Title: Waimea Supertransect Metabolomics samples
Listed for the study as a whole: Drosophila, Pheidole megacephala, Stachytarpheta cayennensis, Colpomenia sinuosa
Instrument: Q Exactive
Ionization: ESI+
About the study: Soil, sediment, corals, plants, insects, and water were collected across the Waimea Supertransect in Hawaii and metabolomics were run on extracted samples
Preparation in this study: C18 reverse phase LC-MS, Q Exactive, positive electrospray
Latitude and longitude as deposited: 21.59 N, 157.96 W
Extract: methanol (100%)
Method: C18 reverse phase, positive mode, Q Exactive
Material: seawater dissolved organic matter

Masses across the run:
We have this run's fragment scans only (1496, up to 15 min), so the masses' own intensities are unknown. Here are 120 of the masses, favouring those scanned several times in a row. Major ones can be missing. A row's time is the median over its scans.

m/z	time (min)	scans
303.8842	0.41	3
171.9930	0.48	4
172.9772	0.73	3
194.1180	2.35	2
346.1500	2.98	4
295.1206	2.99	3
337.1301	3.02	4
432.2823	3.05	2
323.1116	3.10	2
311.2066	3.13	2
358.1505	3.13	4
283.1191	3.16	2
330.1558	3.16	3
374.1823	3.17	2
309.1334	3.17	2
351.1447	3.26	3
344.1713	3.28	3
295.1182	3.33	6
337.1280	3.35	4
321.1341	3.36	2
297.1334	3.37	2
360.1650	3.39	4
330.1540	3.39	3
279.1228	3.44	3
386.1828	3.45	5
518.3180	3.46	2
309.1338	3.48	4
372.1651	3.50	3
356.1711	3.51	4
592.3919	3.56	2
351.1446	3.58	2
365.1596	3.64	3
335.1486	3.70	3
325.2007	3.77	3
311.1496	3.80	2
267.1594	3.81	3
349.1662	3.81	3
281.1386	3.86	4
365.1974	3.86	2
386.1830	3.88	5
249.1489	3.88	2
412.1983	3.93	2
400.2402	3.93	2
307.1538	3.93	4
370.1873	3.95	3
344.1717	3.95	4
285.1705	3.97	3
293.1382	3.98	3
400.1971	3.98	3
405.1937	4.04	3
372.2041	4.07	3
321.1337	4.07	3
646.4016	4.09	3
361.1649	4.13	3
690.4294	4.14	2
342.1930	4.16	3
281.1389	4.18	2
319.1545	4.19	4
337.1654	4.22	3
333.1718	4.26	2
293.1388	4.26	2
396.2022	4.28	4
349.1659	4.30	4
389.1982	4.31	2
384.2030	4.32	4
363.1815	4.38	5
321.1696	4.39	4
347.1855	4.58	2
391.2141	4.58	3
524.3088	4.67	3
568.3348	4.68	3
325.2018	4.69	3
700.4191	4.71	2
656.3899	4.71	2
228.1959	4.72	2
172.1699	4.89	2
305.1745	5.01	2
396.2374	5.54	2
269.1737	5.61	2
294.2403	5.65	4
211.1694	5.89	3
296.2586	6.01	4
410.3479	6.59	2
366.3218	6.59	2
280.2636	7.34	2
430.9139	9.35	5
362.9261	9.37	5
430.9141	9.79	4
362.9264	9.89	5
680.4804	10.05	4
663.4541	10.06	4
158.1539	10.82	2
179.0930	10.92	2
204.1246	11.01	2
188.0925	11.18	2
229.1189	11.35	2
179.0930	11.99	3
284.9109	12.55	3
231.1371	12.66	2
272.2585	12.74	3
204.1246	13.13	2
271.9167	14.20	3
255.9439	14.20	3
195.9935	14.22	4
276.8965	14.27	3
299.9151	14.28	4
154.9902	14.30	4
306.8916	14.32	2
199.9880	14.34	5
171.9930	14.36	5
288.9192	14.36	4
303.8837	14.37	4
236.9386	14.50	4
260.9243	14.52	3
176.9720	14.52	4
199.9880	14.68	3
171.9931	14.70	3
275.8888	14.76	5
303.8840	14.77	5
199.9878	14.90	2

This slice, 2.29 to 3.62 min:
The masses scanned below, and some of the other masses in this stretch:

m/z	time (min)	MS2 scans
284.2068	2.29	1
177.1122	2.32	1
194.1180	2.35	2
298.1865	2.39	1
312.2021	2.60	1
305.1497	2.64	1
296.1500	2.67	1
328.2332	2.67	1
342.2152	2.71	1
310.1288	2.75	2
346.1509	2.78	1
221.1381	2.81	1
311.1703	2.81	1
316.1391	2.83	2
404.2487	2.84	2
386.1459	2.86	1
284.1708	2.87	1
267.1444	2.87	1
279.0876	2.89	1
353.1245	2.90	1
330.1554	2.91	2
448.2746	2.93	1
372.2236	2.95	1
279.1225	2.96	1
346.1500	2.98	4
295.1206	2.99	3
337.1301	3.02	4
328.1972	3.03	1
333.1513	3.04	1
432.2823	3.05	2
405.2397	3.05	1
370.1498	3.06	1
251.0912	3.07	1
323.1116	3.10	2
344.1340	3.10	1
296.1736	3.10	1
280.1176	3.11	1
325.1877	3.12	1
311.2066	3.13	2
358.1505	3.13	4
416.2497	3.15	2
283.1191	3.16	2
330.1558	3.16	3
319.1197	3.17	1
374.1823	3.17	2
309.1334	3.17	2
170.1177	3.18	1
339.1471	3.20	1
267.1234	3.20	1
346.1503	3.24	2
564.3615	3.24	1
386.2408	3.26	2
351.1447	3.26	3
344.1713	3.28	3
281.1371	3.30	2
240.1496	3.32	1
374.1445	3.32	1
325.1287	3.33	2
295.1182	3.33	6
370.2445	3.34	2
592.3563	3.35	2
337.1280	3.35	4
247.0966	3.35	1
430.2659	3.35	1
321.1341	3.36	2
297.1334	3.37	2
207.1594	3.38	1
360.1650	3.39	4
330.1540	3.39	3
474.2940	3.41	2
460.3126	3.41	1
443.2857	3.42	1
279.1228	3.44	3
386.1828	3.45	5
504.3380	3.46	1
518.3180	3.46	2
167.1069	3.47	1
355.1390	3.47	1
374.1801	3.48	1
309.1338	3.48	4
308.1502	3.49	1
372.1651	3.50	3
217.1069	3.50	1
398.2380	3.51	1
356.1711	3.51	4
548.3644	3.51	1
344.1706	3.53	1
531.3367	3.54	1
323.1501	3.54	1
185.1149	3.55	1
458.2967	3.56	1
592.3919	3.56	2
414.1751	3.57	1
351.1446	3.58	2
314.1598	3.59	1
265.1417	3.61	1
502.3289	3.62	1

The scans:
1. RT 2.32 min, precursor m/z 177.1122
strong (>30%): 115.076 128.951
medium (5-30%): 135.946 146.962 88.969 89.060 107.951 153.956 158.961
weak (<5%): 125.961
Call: Ion C8H17O4+, likely [M+H]+ of C8H16O4; structure open. Confidence 0.76.
Peak assignments:
89.060 = C4H9O2+ (C4H8O2 lost)
115.076 = C6H11O2+ (C2H6O2 lost)

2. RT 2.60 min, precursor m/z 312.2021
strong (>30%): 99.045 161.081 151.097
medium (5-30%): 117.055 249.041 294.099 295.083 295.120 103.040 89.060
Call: Best ion formula, uncertain: C13H30NO7+. This ion alone may not settle the call. Confidence 0.61.
Peak assignments:
89.060 = C4H9O2+
99.045 = C5H7O2+
103.040 = C4H7O3+
117.055 = C5H9O3+
151.097 = C6H15O4+
161.081 = C7H13O4+

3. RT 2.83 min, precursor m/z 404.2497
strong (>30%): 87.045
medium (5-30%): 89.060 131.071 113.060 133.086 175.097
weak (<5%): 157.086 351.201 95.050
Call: Best ion formula, uncertain: C16H38NO10+. This ion alone may not settle the call. Confidence 0.52.
Peak assignments:
87.045 = C4H7O2+
89.060 = C4H9O2+
113.060 = C6H9O2+
131.071 = C6H11O3+
133.086 = C6H13O3+
157.086 = C8H13O3+
175.097 = C8H15O4+

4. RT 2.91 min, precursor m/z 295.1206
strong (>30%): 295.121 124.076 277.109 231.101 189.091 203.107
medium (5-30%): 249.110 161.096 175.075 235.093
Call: Likely calcium adduct ion: CaC12H24O4Na+. Confidence 0.55.

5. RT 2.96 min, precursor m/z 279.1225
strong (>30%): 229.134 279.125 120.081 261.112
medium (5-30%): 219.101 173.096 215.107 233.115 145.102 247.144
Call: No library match. No confident formula. Precursor loses C2H4O2 to 219.101, CH2O2 + H2O to 215.107. Fragments with one fitting formula: 145.102 C11H13+, 120.081 C8H10N+. Possible markers: 120.081 (phenylalanine immonium).

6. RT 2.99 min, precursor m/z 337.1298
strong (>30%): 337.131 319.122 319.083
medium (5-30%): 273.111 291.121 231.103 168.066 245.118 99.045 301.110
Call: Ion formula C17H21O7+; adduct and structure open. A better scan would help confirm this. Confidence 0.96.
Peak assignments:
99.045 = C5H7O2+
231.103 = C14H15O3+
245.118 = C15H17O3+ (C2H4O4 lost)
337.131 = C17H21O7+ (precursor)

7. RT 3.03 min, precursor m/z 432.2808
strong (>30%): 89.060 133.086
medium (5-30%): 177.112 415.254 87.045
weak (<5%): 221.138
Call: Likely Nonaethylene glycol, OCCOCCOCCOCCOCCOCCOCCOCCOCCO (C18H38O10, [M+NH4]+). Confidence 0.88.
Possible structures for C18H38O10 [M+NH4]+ (probability):
Nonaethylene glycol, OCCOCCOCCOCCOCCOCCOCCOCCOCCO, p=0.88
something else, p=0.12
Peak assignments:
87.045 = C4H7O2+
89.060 = C4H9O2+ (*CCOCCO)
133.086 = C6H13O3+ (*CCOCCOCCO)
177.112 = C8H17O4+ (*CCOCCOCCOCCO)
415.254 = C18H39O10+ (NH3 lost)

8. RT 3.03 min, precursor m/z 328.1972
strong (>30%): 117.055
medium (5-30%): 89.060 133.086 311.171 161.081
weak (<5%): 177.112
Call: Likely COC(=O)COCCOCCOCCOCCOCCO (C13H26O8, [M+NH4]+). Confidence 0.73. Class: Carboxylic acids and derivatives.
Possible structures for C13H26O8 [M+NH4]+ (probability):
COC(=O)COCCOCCOCCOCCOCCO, p=0.73
something else, p=0.27
Peak assignments:
89.060 = C4H9O2+ (*CCOCCO)
117.055 = C5H9O3+
133.086 = C6H13O3+ (*CCOCCOCCO)
161.081 = C7H13O4+
177.112 = C8H17O4+ (*CCOCCOCCOCCO)
311.171 = C13H27O8+ (NH3 lost)

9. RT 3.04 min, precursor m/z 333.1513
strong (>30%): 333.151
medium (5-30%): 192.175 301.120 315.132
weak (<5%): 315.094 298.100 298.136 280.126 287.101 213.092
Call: Comes out with scan 8, and together they fit one molecule, C13H26O8, as [M+NH4]+ there and [M+Na]+ here. The ion is then C13H26NaO8+.

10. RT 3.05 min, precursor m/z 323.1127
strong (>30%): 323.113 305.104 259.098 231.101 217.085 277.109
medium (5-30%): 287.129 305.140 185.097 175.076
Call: Best ion formula, uncertain: C16H19O7+. A better scan would help confirm this. Confidence 0.77.
Peak assignments:
175.076 = C11H11O2+
185.097 = C13H13O+
259.098 = C15H15O4+ (CH2O2 + H2O lost)
277.109 = C15H17O5+ (CH2O2 lost)
305.104 = C16H17O6+ (H2O lost)
323.113 = C16H19O7+ (precursor)

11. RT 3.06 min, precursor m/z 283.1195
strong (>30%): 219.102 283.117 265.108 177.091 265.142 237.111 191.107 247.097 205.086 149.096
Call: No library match. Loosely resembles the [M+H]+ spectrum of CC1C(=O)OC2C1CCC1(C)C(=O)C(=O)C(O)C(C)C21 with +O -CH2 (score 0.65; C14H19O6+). Candidate ion formulas, none certain: C15H15N4O2+ 0.75. The first would be C15H14N4O2 as [M+H]+. If C15H15N4O2+: fragment formulas: 265.108 C15H13N4O+, 177.091 C11H13O2+.

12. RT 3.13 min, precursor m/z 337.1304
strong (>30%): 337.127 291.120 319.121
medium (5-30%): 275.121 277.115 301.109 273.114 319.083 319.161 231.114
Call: Likely calcium adduct ion: CaC14H26O5Na+. Confidence 0.56.

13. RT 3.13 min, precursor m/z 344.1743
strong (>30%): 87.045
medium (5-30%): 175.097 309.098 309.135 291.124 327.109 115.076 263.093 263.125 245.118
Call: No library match. Candidate ion formulas, none certain: C15H27N3O4P+ 0.20. Fragments with one fitting formula: 87.045 C4H7O2+.

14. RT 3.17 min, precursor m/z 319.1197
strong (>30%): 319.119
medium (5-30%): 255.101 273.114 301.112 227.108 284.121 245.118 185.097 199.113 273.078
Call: Best ion formula, uncertain: C17H19O6+. The call may need more than this one scan. Confidence 0.63.
Peak assignments:
185.097 = C13H13O+
199.113 = C14H15O+
227.108 = C15H15O2+ (C2H4O4 lost)
245.118 = C15H17O3+ (C2H2O3 lost)
255.101 = C16H15O3+ (CH2O2 + H2O lost)
273.078 = C15H13O5+ (C2H6O lost)
273.114 = C16H17O4+ (CH2O2 lost)
319.119 = C17H19O6+ (precursor)

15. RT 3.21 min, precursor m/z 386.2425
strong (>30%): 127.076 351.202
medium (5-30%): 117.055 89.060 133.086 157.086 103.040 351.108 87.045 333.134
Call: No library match. No confident formula. Fragments with one fitting formula: 117.055 C5H9O3+, 103.040 C4H7O3+, 89.060 C4H9O2+, 87.045 C4H7O2+. Possible markers: 89.060 (polyethylene glycol unit).

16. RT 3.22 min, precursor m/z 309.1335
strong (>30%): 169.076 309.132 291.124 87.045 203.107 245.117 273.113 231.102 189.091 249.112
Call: Ion formula C16H21O6+; adduct and structure open. Confidence 0.99.
Peak assignments:
87.045 = C4H7O2+
189.091 = C12H13O2+
203.107 = C13H15O2+
231.102 = C14H15O3+ (C2H6O3 lost)
245.117 = C15H17O3+ (CH2O2 + H2O lost)
249.112 = C14H17O4+ (C2H4O2 lost)
273.113 = C16H17O4+ (2 H2O lost)
291.124 = C16H19O5+ (H2O lost)
309.132 = C16H21O6+ (precursor)

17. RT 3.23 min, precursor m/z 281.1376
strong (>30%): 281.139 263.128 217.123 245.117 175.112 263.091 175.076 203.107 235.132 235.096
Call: Ion C15H21O5+, likely [M+H]+ of C15H20O5; structure open. Confidence 0.89.
Peak assignments:
175.076 = C11H11O2+
175.112 = C12H15O+
203.107 = C13H15O2+ (C2H6O3 lost)
217.123 = C14H17O2+ (CH2O2 + H2O lost)
245.117 = C15H17O3+ (2 H2O lost)
263.128 = C15H19O4+ (H2O lost)
281.139 = C15H21O5+ (precursor)

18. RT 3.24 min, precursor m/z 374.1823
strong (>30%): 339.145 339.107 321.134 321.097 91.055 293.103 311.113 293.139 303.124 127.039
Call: Reads as metal adduct ion. Confidence 0.68.

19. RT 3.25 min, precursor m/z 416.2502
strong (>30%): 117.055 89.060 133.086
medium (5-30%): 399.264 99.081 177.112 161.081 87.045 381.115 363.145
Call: Tentatively COC(=O)COCCOCCOCCOCCOCCOCCOCCO or a related isomer (C17H34O10, [M+NH4]+). Confidence 0.52. Class: Carboxylic acids and derivatives.
Possible structures for C17H34O10 [M+NH4]+ (probability):
COC(=O)COCCOCCOCCOCCOCCOCCOCCO, p=0.38
something else, p=0.62
Peak assignments:
87.045 = C4H7O2+
89.060 = C4H9O2+
99.081 = C6H11O+
117.055 = C5H9O3+
133.086 = C6H13O3+
161.081 = C7H13O4+
177.112 = C8H17O4+

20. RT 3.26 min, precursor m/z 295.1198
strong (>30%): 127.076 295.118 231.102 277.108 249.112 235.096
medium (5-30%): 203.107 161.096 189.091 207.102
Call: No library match. No confident formula.

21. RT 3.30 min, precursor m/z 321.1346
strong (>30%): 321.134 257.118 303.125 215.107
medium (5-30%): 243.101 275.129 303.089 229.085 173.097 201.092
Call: Ion C17H21O6+, likely [M+H]+ of C17H20O6; structure open. Confidence 0.79.
Peak assignments:
173.097 = C12H13O+
201.092 = C13H13O2+
215.107 = C14H15O2+
243.101 = C15H15O3+ (C2H6O3 lost)
257.118 = C16H17O3+ (CH2O2 + H2O lost)
275.129 = C16H19O4+ (CH2O2 lost)
303.125 = C17H19O5+ (H2O lost)
321.134 = C17H21O6+ (precursor)

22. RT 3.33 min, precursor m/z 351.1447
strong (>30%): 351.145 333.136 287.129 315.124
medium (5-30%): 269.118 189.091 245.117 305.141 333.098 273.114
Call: Ion C18H23O7+, likely [M+H]+ of C18H22O7; structure open. Confidence 0.85.
Possible structures for C18H22O7 [M+H]+ (probability):
CCc1oc(=O)cc2c1CC1OC(=O)C3(C)C(O)C(O)C(O)C2(C)C13, p=0.07
CC1C(=O)OC2CC34C5CC(C(C)(C)C)C3C(=O)OC4(C(=O)O5)C21O, p=0.05
CC(C)c1oc(=O)cc2c1C(O)C1OC(=O)C3CC(O)C(O)C2(C)C31, p=0.04
something else, p=0.84
Peak assignments:
189.091 = C12H13O2+
245.117 = C15H17O3+
269.118 = C17H17O3+
273.114 = C16H17O4+ (C2H6O3 lost)
287.129 = C17H19O4+ (CH2O2 + H2O lost)
305.141 = C17H21O5+ (CH2O2 lost)
315.124 = C18H19O5+ (2 H2O lost)
333.136 = C18H21O6+ (H2O lost)
351.145 = C18H23O7+ (precursor)

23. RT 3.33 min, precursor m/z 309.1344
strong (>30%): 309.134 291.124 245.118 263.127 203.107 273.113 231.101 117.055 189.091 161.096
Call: Ion C16H21O6+, likely [M+H]+ of C16H20O6; structure open. Confidence 0.78.
Peak assignments:
117.055 = C5H9O3+
161.096 = C11H13O+
189.091 = C12H13O2+
203.107 = C13H15O2+
231.101 = C14H15O3+ (C2H6O3 lost)
245.118 = C15H17O3+ (CH2O2 + H2O lost)
273.113 = C16H17O4+ (2 H2O lost)
291.124 = C16H19O5+ (H2O lost)
309.134 = C16H21O6+ (precursor)

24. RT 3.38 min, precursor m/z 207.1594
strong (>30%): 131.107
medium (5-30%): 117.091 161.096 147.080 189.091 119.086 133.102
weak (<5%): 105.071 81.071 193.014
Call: Ion C10H23O4+, likely [M+H]+ of C10H22O4; structure open. Confidence 0.98.
Peak assignments:
81.071 = C6H9+
105.071 = C8H9+
117.091 = C6H13O2+ (C4H10O2 lost)
119.086 = C9H11+
131.107 = C7H15O2+ (C3H8O2 lost)

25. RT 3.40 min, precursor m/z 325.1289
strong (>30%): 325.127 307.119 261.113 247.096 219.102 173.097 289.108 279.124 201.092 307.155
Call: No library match. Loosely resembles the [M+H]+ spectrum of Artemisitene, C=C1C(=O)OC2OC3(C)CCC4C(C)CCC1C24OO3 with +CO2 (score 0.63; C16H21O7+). Candidate ion formulas, none certain: C16H21O7+ 0.89; C17H17N4O3+ 0.10. The first would be C16H20O7 as [M+H]+. If C16H21O7+: assigned ions: 307.119 C16H19O6+, 289.108 C16H17O5+, 279.124 C15H19O5+, 261.113 C15H17O4+, 247.096 C14H15O4+, 219.102 C13H15O3+, 201.092 C13H13O2+, 173.097 C12H13O+. Precursor loses H2O to 307.119, 2 H2O to 289.108, CH2O2 to 279.124, CH2O2 + H2O to 261.113.

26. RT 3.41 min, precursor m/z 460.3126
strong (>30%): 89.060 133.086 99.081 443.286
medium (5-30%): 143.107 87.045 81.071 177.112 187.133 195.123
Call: Ion C20H46NO10+, likely [M+NH4]+ of C20H42O10; structure open. Confidence 1.00.
Peak assignments:
81.071 = C6H9+
87.045 = C4H7O2+
89.060 = C4H9O2+
99.081 = C6H11O+
133.086 = C6H13O3+
143.107 = C8H15O2+
177.112 = C8H17O4+
187.133 = C10H19O3+
195.123 = C8H19O5+
443.286 = C20H43O10+ (NH3 lost)

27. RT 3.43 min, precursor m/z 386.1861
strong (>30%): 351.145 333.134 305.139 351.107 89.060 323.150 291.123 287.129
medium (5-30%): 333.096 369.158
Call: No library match. No confident formula. Fragments with one fitting formula: 89.060 C4H9O2+. Possible markers: 89.060 (polyethylene glycol unit).

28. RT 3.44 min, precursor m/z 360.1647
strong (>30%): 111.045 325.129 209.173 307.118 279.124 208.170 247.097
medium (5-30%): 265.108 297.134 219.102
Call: Ion formula C16H26NO8+; adduct and structure open. Confidence 0.98.
Peak assignments:
111.045 = C6H7O2+
208.170 = C13H22NO+
219.102 = C13H15O3+
247.097 = C14H15O4+
265.108 = C14H17O5+
279.124 = C15H19O5+
297.134 = C15H21O6+ (CH5NO2 lost)
307.118 = C16H19O6+ (2 H2O + NH3 lost)
325.129 = C16H21O7+ (H2O + NH3 lost)

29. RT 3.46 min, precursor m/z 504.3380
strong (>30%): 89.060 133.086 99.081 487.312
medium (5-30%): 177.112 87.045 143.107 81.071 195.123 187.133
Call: Ion C22H50NO11+, likely [M+NH4]+ of C22H46O11; structure open. Confidence 1.00.
Peak assignments:
81.071 = C6H9+
87.045 = C4H7O2+
89.060 = C4H9O2+
99.081 = C6H11O+
133.086 = C6H13O3+
143.107 = C8H15O2+
177.112 = C8H17O4+
187.133 = C10H19O3+
195.123 = C8H19O5+
487.312 = C22H47O11+ (NH3 lost)

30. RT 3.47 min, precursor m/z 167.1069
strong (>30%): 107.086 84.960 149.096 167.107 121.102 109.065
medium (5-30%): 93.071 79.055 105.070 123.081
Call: Ion formula C10H15O2+; adduct and structure open. Confidence 1.00.
Peak assignments:
79.055 = C6H7+ (C4H8O2 lost)
93.071 = C7H9+ (C3H6O2 lost)
105.070 = C8H9+ (C2H6O2 lost)
107.086 = C8H11+ (C2H4O2 lost)
109.065 = C7H9O+ (C3H6O lost)
121.102 = C9H13+ (CH2O2 lost)
123.081 = C8H11O+ (C2H4O lost)
149.096 = C10H13O+ (H2O lost)
167.107 = C10H15O2+ (precursor)

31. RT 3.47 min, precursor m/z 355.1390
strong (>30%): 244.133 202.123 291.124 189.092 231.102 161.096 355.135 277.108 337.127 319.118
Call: Ion C17H23O8+, likely [M+H]+ of C17H22O8; structure open. Confidence 0.82.
Possible structures for C17H22O8 [M+H]+ (probability):
CC(=O)OCC1=C2C(=CC3(C)CCC(O)(O3)C(C)(O)CC2O)OC1=O, p=0.21
something else, p=0.79
Peak assignments:
161.096 = C11H13O+
189.092 = C12H13O2+
231.102 = C14H15O3+
277.108 = C15H17O5+ (C2H6O3 lost)
291.124 = C16H19O5+ (CH2O2 + H2O lost)
319.118 = C17H19O6+ (2 H2O lost)

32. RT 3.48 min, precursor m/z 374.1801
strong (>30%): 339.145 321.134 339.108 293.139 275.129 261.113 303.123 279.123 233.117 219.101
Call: Ion C17H28NO8+, likely [M+NH4]+ of C17H24O8; structure open. Confidence 0.96.
Peak assignments:
233.117 = C14H17O3+
261.113 = C15H17O4+
275.129 = C16H19O4+
279.123 = C15H19O5+
293.139 = C16H21O5+
303.123 = C17H19O5+
321.134 = C17H21O6+ (2 H2O + NH3 lost)
339.145 = C17H23O7+ (H2O + NH3 lost)

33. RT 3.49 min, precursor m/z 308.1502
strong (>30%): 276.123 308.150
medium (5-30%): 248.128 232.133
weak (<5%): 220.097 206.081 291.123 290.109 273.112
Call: Ion formula C16H22NO5+; adduct and structure open. Confidence 0.93.
Peak assignments:
206.081 = C11H12NO3+
220.097 = C12H14NO3+ (C4H8O2 lost)
248.128 = C14H18NO3+ (C2H4O2 lost)
276.123 = C15H18NO4+ (CH4O lost)
291.123 = C16H19O5+ (NH3 lost)
308.150 = C16H22NO5+ (precursor)

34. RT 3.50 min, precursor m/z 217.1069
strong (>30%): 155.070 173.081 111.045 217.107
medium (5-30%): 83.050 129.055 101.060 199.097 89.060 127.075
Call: [M+H]+ of C10H16O5; best candidate, uncertain: Lactone G (AA-DEG), O=C1CCCCC(=O)OCCOCCO1. Confidence 0.62.
Possible structures for C10H16O5 [M+H]+ (probability):
Lactone G (AA-DEG), O=C1CCCCC(=O)OCCOCCO1, p=0.62
something else, p=0.38
Peak assignments:
83.050 = C5H7O+
89.060 = C4H9O2+
101.060 = C5H9O2+
111.045 = C6H7O2+
127.075 = C7H11O2+ (C3H6O3 lost)
129.055 = C6H9O3+ (C4H8O2 lost)
155.070 = C8H11O3+ (C2H6O2 lost)
173.081 = C8H13O4+ (C2H4O lost)
199.097 = C10H15O4+ (H2O lost)
217.107 = C10H17O5+ (precursor)

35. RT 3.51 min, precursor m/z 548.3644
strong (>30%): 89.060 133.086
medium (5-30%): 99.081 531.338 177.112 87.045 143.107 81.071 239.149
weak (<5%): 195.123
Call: Ion C24H54NO12+, likely [M+NH4]+ of C24H50O12; structure open. Confidence 0.99. Class: Organooxygen compounds.
Peak assignments:
81.071 = C6H9+
87.045 = C4H7O2+
89.060 = C4H9O2+
99.081 = C6H11O+
133.086 = C6H13O3+
143.107 = C8H15O2+
177.112 = C8H17O4+
195.123 = C8H19O5+
239.149 = C10H23O6+
531.338 = C24H51O12+ (NH3 lost)

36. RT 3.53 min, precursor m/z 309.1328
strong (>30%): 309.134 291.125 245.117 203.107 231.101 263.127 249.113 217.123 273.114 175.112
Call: Ion formula C16H21O6+; adduct and structure open. Confidence 1.00.
Peak assignments:
175.112 = C12H15O+
203.107 = C13H15O2+
217.123 = C14H17O2+ (C2H4O4 lost)
231.101 = C14H15O3+ (C2H6O3 lost)
245.117 = C15H17O3+ (CH2O2 + H2O lost)
249.113 = C14H17O4+ (C2H4O2 lost)
263.127 = C15H19O4+ (CH2O2 lost)
273.114 = C16H17O4+ (2 H2O lost)
291.125 = C16H19O5+ (H2O lost)
309.134 = C16H21O6+ (precursor)

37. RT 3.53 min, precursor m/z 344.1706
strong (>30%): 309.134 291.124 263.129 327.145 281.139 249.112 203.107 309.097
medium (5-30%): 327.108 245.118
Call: Ion C16H26NO7+, likely [M+NH4]+ of C16H22O7; structure open. Confidence 0.98.
Peak assignments:
203.107 = C13H15O2+
245.118 = C15H17O3+
249.112 = C14H17O4+
263.129 = C15H19O4+
281.139 = C15H21O5+ (CH5NO2 lost)
291.124 = C16H19O5+ (2 H2O + NH3 lost)
309.134 = C16H21O6+ (H2O + NH3 lost)
327.145 = C16H23O7+ (NH3 lost)

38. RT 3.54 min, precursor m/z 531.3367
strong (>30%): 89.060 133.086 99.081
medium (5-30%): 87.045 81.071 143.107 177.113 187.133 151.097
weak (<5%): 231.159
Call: Elutes with scan 35, and together they fit one molecule, C24H50O12, as [M+NH4]+ there and [M+H]+ here. So this ion is probably C24H51O12+.
Possible structures for C24H50O12 [M+H]+ (probability):
CCC(COCCOCCOCCO)(COCCOCCOCCO)COCCOCCOCCO, p=0.12
OCCOCCOCCOCCOCCOCCCCC(O)COCCOCCOCCOCCO (in silico), p=0.05
something else, p=0.83
Peak assignments:
81.071 = C6H9+
87.045 = C4H7O2+
89.060 = C4H9O2+
99.081 = C6H11O+
133.086 = C6H13O3+
143.107 = C8H15O2+
151.097 = C6H15O4+
177.113 = C8H17O4+
187.133 = C10H19O3+

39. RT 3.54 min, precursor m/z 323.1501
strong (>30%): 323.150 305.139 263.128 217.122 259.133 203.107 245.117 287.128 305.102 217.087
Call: Ion C17H23O6+, likely [M+H]+ of C17H22O6; structure open. Confidence 0.84.
Peak assignments:
203.107 = C13H15O2+
217.087 = C13H13O3+
245.117 = C15H17O3+ (C2H6O3 lost)
259.133 = C16H19O3+ (CH2O2 + H2O lost)
263.128 = C15H19O4+ (C2H4O2 lost)
287.128 = C17H19O4+ (2 H2O lost)
305.139 = C17H21O5+ (H2O lost)
323.150 = C17H23O6+ (precursor)

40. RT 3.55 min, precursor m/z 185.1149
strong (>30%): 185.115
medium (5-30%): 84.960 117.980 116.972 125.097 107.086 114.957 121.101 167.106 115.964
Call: Reads as inorganic or metal-containing ion. A better scan would help confirm this. Confidence 0.78.

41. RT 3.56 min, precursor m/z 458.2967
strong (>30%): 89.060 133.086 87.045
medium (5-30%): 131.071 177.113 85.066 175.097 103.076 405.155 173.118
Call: Ion C20H44NO10+, likely [M+NH4]+ of C20H40O10; structure open. Confidence 0.87.
Possible structures (probability):
1,4,7,10,13,16,19,22,25,28-decaoxacyclotriacontane, C1COCCOCCOCCOCCOCCOCCOCCOCCOCCO1 as [M+NH4]+, p=0.15
NCCOCCOCCOCCOCCOCCOCCOCCOCCOCCO as [M+H]+, p=0.11
C=COCCOCCOCCOCCOCCOCCOCCOCCOCCO as [M+NH4]+ (in silico), p=0.08
something else, p=0.66
Peak assignments:
85.066 = C5H9O+
87.045 = C4H7O2+
89.060 = C4H9O2+
103.076 = C5H11O2+
131.071 = C6H11O3+
133.086 = C6H13O3+
173.118 = C9H17O3+
175.097 = C8H15O4+
177.113 = C8H17O4+

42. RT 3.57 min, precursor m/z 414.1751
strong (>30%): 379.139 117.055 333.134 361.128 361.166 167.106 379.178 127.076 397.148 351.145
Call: Ion C19H28NO9+, likely [M+NH4]+ of C19H24O9; structure open. Confidence 0.92.
Peak assignments:
117.055 = C5H9O3+
127.076 = C7H11O2+
167.106 = C10H15O2+
333.134 = C18H21O6+
351.145 = C18H23O7+ (CH5NO2 lost)
361.128 = C19H21O7+ (2 H2O + NH3 lost)
379.139 = C19H23O8+ (H2O + NH3 lost)

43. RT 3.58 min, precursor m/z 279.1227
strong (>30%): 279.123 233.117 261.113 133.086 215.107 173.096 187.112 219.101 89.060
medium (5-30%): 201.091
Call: Ion formula C15H19O5+; adduct and structure open. Confidence 1.00.
Peak assignments:
89.060 = C4H9O2+
133.086 = C6H13O3+
173.096 = C12H13O+
187.112 = C13H15O+ (C2H4O4 lost)
201.091 = C13H13O2+ (C2H6O3 lost)
215.107 = C14H15O2+ (CH2O2 + H2O lost)
219.101 = C13H15O3+ (C2H4O2 lost)
233.117 = C14H17O3+ (CH2O2 lost)
261.113 = C15H17O4+ (H2O lost)
279.123 = C15H19O5+ (precursor)

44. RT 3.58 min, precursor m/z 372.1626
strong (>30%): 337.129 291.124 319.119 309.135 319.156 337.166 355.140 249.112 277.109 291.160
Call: Comes out with scan 31, and together they fit one molecule, C17H22O8, as [M+H]+ there and [M+NH4]+ here. So this ion is probably C17H26NO8+.
Peak assignments:
249.112 = C14H17O4+
277.109 = C15H17O5+
291.124 = C16H19O5+
309.135 = C16H21O6+ (CH5NO2 lost)
319.119 = C17H19O6+ (2 H2O + NH3 lost)
337.129 = C17H21O7+ (H2O + NH3 lost)
355.140 = C17H23O8+ (NH3 lost)

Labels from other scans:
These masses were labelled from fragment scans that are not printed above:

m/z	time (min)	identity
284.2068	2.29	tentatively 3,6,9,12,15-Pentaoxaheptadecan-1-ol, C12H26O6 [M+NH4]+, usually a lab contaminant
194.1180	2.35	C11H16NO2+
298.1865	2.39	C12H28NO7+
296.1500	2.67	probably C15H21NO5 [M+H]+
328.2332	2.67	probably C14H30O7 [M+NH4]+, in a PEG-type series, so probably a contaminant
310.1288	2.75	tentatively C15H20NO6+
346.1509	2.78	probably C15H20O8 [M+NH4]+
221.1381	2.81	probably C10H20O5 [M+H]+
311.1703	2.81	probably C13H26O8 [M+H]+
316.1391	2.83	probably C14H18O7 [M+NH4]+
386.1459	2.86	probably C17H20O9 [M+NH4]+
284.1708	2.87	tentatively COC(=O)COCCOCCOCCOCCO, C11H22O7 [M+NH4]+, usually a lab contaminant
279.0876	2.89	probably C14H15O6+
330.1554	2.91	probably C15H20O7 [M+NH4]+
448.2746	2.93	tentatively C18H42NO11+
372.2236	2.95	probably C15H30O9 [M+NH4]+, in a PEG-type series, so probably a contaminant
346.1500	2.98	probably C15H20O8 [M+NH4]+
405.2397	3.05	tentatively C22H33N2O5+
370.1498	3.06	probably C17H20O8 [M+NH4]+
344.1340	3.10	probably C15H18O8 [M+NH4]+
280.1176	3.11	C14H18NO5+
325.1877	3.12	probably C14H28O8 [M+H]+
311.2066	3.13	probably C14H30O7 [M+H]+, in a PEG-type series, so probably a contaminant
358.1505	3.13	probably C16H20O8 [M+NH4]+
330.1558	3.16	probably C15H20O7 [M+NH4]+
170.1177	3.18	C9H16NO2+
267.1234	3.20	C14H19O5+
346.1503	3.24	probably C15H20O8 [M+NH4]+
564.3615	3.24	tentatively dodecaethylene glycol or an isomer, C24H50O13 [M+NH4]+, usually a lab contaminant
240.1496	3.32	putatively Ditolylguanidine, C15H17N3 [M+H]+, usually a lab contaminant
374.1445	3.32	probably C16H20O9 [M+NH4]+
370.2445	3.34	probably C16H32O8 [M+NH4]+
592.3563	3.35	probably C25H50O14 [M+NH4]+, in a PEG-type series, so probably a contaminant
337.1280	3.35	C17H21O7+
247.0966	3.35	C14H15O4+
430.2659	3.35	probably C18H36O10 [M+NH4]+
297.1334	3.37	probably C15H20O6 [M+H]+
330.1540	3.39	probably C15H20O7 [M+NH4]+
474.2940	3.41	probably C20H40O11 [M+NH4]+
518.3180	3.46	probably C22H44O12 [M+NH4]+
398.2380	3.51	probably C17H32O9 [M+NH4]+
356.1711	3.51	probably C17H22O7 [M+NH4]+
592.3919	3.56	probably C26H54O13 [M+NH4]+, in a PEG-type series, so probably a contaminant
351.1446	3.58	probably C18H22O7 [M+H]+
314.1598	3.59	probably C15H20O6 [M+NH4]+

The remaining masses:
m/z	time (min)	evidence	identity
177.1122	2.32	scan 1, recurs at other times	probably C8H16O4 [M+H]+ (perhaps background, or a peak's tail)
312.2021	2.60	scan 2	tentatively C13H30NO7+
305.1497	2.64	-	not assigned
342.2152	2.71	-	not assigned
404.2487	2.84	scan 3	tentatively C16H38NO10+
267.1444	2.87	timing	probably [M+H]+ of the molecule that gives 284.1708 (tentatively COC(=O)COCCOCCOCCOCCO), usually a lab contaminant
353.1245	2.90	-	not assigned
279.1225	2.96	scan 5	not assigned
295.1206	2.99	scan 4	probably a calcium adduct ion
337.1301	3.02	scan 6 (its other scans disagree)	probably C17H21O7+
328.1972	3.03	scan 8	likely COC(=O)COCCOCCOCCOCCOCCO, C13H26O8 [M+NH4]+, usually a lab contaminant
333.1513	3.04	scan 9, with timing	probably [M+Na]+ of the molecule that gives 328.1972 (likely COC(=O)COCCOCCOCCOCCOCCO), usually a lab contaminant
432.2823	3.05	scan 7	likely Nonaethylene glycol, C18H38O10 [M+NH4]+, usually a lab contaminant
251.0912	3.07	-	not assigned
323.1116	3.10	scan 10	tentatively C16H19O7+
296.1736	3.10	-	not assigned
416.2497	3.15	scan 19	tentatively COC(=O)COCCOCCOCCOCCOCCOCCOCCO or an isomer, C17H34O10 [M+NH4]+, usually a lab contaminant
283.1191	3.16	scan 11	not assigned
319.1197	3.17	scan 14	tentatively C17H19O6+
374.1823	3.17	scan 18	probably a metal adduct ion
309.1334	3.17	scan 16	C16H21O6+
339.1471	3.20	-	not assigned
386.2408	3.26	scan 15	not assigned
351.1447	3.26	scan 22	probably C18H22O7 [M+H]+
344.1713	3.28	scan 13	not assigned
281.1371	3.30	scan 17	probably C15H20O5 [M+H]+
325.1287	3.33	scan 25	not assigned
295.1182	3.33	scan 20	not assigned
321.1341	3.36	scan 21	probably C17H20O6 [M+H]+
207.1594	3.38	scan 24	probably C10H22O4 [M+H]+
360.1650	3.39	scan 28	C16H26NO8+
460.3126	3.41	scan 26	probably C20H42O10 [M+NH4]+, in a PEG-type series, so probably a contaminant
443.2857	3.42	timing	probably [M+H]+ of the molecule that gives 460.3126 (C20H42O10), in a PEG-type series, so probably a contaminant
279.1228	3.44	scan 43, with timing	probably [M+H-H2O]+ of the molecule that gives 297.1334 (C15H20O6)
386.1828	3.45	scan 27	not assigned
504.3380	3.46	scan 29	probably C22H46O11 [M+NH4]+, in a PEG-type series, so probably a contaminant
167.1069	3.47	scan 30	C10H15O2+
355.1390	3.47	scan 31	probably C17H22O8 [M+H]+
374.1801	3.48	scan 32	probably C17H24O8 [M+NH4]+
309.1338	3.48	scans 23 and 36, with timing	probably [M+H-H2O]+ of the molecule that gives 344.1706 (C16H22O7)
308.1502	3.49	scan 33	C16H22NO5+
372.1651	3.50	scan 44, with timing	probably [M+NH4]+ of the molecule that gives 355.1390 (C17H22O8)
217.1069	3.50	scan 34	tentatively Lactone G (AA-DEG), C10H16O5 [M+H]+, usually a lab contaminant
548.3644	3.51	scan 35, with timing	probably [M+NH4]+ of the molecule that gives 531.3367 (C24H50O12), in a PEG-type series, so probably a contaminant
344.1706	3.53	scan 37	probably C16H22O7 [M+NH4]+
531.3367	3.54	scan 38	probably C24H50O12 [M+H]+, in a PEG-type series, so probably a contaminant
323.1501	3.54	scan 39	probably C17H22O6 [M+H]+
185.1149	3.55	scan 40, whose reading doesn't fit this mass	not assigned
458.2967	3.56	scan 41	probably C20H40O10 [M+NH4]+
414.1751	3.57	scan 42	probably C19H24O9 [M+NH4]+
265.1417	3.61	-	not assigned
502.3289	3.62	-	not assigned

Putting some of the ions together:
- At 2.87 min, 2 masses probably come from one molecule, tentatively COC(=O)COCCOCCOCCOCCO (C11H22O7), usually a lab contaminant: 284.1708 [M+NH4]+ and 267.1444 [M+H]+.
- At 3.03 min, 2 masses probably come from one molecule, likely COC(=O)COCCOCCOCCOCCOCCO (C13H26O8), usually a lab contaminant: 328.1972 [M+NH4]+ and 333.1513 [M+Na]+.
- At 3.37 min, 2 masses probably come from one molecule, C15H20O6: 297.1334 [M+H]+ and 279.1228 [M+H-H2O]+.
- At 3.41 min, 2 masses probably come from one molecule, C20H42O10, in a PEG-type series, so probably a contaminant: 460.3126 [M+NH4]+ and 443.2857 [M+H]+.
- At 3.47 min, 2 masses probably come from one molecule, C17H22O8: 355.1390 [M+H]+ and 372.1651 [M+NH4]+.
- At 3.53 min, 2 masses probably come from one molecule, C16H22O7: 344.1706 [M+NH4]+ and 309.1338 [M+H-H2O]+.
- At 3.54 min, 2 masses probably come from one molecule, C24H50O12, in a PEG-type series, so probably a contaminant: 531.3367 [M+H]+ and 548.3644 [M+NH4]+.